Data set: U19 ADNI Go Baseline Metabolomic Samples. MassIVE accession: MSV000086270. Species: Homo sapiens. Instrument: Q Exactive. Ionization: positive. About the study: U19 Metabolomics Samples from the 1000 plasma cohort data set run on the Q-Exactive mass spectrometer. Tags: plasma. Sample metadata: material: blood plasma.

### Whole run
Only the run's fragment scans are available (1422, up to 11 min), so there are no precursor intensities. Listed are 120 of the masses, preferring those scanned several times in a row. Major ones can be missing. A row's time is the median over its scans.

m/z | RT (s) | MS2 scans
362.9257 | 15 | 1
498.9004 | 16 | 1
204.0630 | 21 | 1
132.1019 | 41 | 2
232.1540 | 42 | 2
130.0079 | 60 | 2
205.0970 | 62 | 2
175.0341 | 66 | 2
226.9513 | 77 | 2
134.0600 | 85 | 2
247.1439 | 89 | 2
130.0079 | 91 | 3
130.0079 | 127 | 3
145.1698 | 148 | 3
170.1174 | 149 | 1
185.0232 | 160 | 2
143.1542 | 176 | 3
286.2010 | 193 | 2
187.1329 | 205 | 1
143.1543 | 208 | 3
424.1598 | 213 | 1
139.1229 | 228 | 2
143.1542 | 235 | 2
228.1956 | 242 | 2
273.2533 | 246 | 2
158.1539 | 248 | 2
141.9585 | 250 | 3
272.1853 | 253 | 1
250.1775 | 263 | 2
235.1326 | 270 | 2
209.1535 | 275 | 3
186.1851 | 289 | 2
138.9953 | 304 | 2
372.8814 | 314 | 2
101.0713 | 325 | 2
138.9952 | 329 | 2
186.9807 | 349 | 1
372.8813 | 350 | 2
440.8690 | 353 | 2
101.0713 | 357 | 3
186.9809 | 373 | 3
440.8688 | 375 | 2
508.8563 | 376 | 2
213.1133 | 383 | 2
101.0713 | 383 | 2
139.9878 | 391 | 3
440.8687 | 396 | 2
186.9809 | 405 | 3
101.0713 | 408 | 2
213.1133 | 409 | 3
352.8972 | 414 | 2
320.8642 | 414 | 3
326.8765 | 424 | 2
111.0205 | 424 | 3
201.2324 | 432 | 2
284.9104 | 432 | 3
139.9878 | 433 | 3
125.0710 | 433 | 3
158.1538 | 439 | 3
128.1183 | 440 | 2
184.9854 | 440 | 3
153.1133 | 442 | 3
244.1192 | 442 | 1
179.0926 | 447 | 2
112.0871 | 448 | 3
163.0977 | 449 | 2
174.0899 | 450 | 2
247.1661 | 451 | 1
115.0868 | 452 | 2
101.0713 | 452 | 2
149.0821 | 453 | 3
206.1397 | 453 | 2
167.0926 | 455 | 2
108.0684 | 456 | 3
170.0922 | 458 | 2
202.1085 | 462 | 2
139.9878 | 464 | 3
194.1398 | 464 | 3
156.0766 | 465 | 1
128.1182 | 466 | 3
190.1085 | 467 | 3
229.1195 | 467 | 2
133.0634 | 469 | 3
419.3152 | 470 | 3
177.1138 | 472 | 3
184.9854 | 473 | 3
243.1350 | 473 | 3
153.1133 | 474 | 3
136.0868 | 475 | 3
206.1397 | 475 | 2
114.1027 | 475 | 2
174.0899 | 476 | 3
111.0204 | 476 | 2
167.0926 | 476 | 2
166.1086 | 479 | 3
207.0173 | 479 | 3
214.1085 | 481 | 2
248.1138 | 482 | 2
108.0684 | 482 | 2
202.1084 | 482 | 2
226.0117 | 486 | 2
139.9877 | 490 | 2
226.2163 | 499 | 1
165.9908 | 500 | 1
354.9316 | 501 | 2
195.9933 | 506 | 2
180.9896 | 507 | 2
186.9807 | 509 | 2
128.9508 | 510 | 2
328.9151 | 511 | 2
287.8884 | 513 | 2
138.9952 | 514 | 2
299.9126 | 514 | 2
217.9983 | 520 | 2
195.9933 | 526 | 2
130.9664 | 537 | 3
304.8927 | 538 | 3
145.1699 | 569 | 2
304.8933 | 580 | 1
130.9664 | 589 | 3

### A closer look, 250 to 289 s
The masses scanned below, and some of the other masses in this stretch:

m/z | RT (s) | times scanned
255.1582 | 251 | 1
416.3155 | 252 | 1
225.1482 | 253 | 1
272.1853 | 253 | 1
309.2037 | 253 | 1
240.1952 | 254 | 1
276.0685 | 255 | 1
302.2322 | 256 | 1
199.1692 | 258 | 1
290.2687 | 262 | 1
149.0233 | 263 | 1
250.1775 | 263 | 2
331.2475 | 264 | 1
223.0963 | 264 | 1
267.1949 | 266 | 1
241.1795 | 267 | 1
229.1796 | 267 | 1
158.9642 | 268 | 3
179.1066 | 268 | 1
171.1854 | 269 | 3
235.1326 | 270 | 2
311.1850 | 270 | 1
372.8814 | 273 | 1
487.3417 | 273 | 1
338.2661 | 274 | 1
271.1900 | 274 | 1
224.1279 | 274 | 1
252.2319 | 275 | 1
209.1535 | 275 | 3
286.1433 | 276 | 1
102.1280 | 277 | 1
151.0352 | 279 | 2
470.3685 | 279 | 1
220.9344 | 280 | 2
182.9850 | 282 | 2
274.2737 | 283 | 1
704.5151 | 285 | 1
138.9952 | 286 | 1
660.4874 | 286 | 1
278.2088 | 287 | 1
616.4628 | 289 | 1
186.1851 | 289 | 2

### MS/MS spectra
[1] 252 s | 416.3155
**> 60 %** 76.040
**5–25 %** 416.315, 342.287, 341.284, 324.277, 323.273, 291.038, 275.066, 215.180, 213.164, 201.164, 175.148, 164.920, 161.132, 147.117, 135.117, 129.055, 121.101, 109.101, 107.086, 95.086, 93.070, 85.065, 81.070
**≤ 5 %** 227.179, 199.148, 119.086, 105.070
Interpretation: Losses from the precursor: C2H5NO2 to 341.284. Likely Glycolithocholic acid, CC(CCC(=O)NCC(=O)O)C1CCC2C3CCC4CC(O)CCC4(C)C3CCC12C or a close isomer (C26H43NO4, [M+H-H2O]+). Likely class: Steroids and steroid derivatives.
Ranked candidates:
- 47% Glycolithocholic acid, CC(CCC(=O)NCC(=O)O)C1CCC2C3CCC4CC(O)CCC4(C)C3CCC12C as [M+H-H2O]+
- 3% CC(CCC(=O)NCC(=O)O)C1CCC2C3CCC4CC=CCC4(C)C3CCC12C as [M+H]+ (in silico)
- 50% something else

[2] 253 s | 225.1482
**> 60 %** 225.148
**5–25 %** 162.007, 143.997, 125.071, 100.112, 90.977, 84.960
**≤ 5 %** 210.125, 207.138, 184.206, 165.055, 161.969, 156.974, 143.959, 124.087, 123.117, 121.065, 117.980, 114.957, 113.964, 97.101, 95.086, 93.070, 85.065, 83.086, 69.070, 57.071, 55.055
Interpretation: Losses from the precursor: H2O to 207.138. Assigned ions: 97.101 C7H13+, 93.070 C7H9+. Tentative composition C13H21O3+.

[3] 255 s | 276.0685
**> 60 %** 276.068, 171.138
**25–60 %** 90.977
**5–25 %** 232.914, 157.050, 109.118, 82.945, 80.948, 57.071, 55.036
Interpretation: Unknown.

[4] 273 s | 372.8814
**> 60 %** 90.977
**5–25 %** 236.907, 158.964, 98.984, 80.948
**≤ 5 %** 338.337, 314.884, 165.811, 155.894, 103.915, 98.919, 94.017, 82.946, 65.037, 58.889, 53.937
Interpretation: Reads as inorganic or metal-containing ion.

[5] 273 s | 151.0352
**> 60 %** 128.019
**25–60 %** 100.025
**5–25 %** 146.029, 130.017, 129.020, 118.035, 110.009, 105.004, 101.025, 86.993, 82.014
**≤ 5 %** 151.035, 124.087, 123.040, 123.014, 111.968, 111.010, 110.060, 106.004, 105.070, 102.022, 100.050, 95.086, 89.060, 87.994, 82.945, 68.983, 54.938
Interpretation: Reads as magnesium adduct ion (MgC5H7N2O2+).

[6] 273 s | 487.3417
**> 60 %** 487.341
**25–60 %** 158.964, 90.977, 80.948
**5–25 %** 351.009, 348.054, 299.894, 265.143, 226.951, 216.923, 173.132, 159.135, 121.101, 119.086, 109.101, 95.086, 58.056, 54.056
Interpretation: Fragments with one fitting formula: 121.101 C9H13+, 119.086 C9H11+, 109.101 C8H13+, 95.086 C7H11+.

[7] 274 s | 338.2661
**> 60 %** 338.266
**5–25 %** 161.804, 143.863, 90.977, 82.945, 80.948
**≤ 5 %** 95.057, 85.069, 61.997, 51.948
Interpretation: Composition C18H37NNaO3+; not identified further. This ion alone may not settle the call.

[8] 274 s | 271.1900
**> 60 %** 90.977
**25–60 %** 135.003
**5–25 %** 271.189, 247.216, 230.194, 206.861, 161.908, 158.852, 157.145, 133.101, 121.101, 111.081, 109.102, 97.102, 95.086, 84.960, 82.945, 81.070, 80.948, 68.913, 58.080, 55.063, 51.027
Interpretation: Composition C15H27O4+; not identified further. A better scan would help confirm this. Much of the strong signal is not assigned to this ion.

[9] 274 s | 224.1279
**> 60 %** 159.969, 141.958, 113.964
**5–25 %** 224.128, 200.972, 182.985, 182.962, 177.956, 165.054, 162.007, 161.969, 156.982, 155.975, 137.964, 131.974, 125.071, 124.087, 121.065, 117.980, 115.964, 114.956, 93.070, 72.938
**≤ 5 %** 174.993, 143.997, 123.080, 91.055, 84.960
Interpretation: Tentative composition C12H18NO3+. The call may need more than this one scan. Much of the strong signal is not assigned to this ion.

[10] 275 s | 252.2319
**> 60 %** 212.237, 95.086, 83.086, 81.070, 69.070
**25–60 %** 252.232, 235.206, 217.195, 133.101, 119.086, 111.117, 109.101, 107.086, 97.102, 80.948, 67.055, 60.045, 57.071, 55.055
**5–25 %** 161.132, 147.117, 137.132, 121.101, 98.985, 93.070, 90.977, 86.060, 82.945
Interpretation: Losses from the precursor: NH3 to 235.206, H2O + NH3 to 217.195. Assigned product ions: 95.086 C7H11+, 83.086 C6H11+, 81.070 C6H9+, 69.070 C5H9+. Tentatively the lipid FA 16:2 amide (C16H29NO, [M+H]+).

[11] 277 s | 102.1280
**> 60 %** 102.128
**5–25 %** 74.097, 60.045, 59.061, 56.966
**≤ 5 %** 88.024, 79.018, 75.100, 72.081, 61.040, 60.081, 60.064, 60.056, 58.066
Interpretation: Losses from the precursor: C2H4 to 74.097. Assigned ions: 74.097 C4H12N+, 72.081 C4H10N+, 58.066 C3H8N+. Tentatively Triethylamine, CCN(CC)CC (C6H15N, [M+H]+).

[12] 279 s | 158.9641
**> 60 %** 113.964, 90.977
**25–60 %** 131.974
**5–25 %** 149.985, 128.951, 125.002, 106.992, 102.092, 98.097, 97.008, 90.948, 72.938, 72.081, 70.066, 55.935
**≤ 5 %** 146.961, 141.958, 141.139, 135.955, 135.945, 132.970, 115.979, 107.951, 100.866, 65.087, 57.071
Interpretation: Reads as salt cluster ion.

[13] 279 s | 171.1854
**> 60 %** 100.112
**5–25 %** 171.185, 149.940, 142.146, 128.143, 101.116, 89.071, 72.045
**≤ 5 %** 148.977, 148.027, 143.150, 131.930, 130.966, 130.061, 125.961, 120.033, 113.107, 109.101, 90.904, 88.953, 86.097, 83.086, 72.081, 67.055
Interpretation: C10H23N2+; most likely C10H22N2 as [M+H]+. No structure assigned.
Ranked candidates for C10H22N2 [M+H]+:
- 17% N,N,N',N'-tetraethylethene-1,2-diamine, CCN(C=CN(CC)CC)CC
- 83% something else

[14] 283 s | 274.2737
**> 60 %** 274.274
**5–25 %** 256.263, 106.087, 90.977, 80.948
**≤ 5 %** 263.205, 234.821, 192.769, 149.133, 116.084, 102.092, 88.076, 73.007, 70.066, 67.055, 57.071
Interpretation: Losses from the precursor: H2O to 256.263. Fragments: 256.263 C16H34NO+, 149.133 C11H17+, 67.055 C5H7+, 57.071 C4H9+. Composition C16H36NO2+; not identified further.

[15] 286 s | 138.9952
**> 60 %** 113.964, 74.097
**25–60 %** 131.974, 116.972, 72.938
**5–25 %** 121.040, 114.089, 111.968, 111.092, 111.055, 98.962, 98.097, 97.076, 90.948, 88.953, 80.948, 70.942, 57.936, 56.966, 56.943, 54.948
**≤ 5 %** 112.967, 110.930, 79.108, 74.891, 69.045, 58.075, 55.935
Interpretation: Reads as inorganic or metal-containing ion.

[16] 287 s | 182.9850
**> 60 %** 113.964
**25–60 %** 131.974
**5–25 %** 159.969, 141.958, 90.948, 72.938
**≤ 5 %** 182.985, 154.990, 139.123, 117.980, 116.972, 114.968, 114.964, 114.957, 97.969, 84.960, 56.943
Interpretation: Reads as inorganic or metal-containing ion.

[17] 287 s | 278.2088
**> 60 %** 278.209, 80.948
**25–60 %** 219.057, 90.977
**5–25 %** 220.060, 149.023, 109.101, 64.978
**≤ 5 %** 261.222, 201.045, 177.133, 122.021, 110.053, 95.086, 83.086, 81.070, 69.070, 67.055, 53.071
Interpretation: Composition C15H29NNaO2+; not identified further. This ion alone may not settle the call. Much of the strong signal is not assigned to this ion.

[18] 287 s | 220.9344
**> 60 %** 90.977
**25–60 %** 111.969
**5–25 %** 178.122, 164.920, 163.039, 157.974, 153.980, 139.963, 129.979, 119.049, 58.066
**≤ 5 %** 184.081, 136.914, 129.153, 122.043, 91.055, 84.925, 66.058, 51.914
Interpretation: Reads as inorganic or metal-containing ion.

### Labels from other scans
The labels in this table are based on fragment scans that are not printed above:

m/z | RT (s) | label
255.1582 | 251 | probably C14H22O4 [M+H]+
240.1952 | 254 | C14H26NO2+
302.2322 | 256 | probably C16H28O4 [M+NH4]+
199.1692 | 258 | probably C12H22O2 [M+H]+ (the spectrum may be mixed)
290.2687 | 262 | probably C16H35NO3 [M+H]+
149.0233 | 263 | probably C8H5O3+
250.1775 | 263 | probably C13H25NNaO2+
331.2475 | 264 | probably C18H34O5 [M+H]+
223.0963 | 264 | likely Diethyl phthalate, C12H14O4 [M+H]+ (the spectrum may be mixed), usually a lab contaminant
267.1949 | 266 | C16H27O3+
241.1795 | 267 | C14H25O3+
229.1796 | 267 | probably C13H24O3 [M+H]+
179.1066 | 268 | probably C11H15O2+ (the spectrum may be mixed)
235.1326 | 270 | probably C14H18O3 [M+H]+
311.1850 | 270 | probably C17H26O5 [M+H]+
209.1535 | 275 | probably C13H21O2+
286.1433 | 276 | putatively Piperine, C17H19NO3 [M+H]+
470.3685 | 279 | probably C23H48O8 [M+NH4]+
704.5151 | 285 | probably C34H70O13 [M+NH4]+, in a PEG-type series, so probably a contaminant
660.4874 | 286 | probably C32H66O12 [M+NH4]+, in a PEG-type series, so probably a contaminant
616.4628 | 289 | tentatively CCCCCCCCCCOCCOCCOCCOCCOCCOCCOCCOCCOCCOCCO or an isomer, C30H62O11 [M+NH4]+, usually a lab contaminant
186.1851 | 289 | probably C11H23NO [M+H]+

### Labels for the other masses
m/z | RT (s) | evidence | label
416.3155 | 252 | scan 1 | likely Glycolithocholic acid or an isomer, C26H43NO4 [M+H-H2O]+
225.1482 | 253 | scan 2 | tentatively C13H21O3+
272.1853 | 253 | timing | probably [M+NH4]+ of the molecule that gives 255.1582 (C14H22O4)
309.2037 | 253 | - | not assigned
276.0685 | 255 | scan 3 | not assigned
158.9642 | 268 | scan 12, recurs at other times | probably a salt cluster ion (perhaps background, or a peak's tail)
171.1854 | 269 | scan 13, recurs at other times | probably C10H22N2 [M+H]+ (perhaps background, or a peak's tail)
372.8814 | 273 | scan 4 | probably an inorganic or metal-containing ion
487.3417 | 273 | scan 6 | not assigned
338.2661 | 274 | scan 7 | probably C18H37NNaO3+
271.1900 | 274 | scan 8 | probably C15H27O4+ (the spectrum may be mixed)
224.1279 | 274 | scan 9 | tentatively C12H18NO3+ (the spectrum may be mixed)
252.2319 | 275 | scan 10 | tentatively FA 16:2 amide, C16H29NO [M+H]+
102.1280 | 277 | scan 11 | tentatively Triethylamine, C6H15N [M+H]+, usually a lab contaminant
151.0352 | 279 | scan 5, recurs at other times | probably a magnesium adduct ion (perhaps background, or a peak's tail)
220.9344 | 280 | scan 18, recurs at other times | probably an inorganic or metal-containing ion (perhaps background, or a peak's tail)
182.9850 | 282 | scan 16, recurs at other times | probably an inorganic or metal-containing ion (perhaps background, or a peak's tail)
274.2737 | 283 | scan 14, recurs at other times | probably C16H36NO2+ (perhaps background, or a peak's tail)
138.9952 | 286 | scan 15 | probably an inorganic or metal-containing ion
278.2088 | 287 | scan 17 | probably C15H29NNaO2+ (the spectrum may be mixed)

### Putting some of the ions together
- At 251 s, 2 masses probably come from one molecule, C14H22O4: 255.1582 [M+H]+ and 272.1853 [M+NH4]+.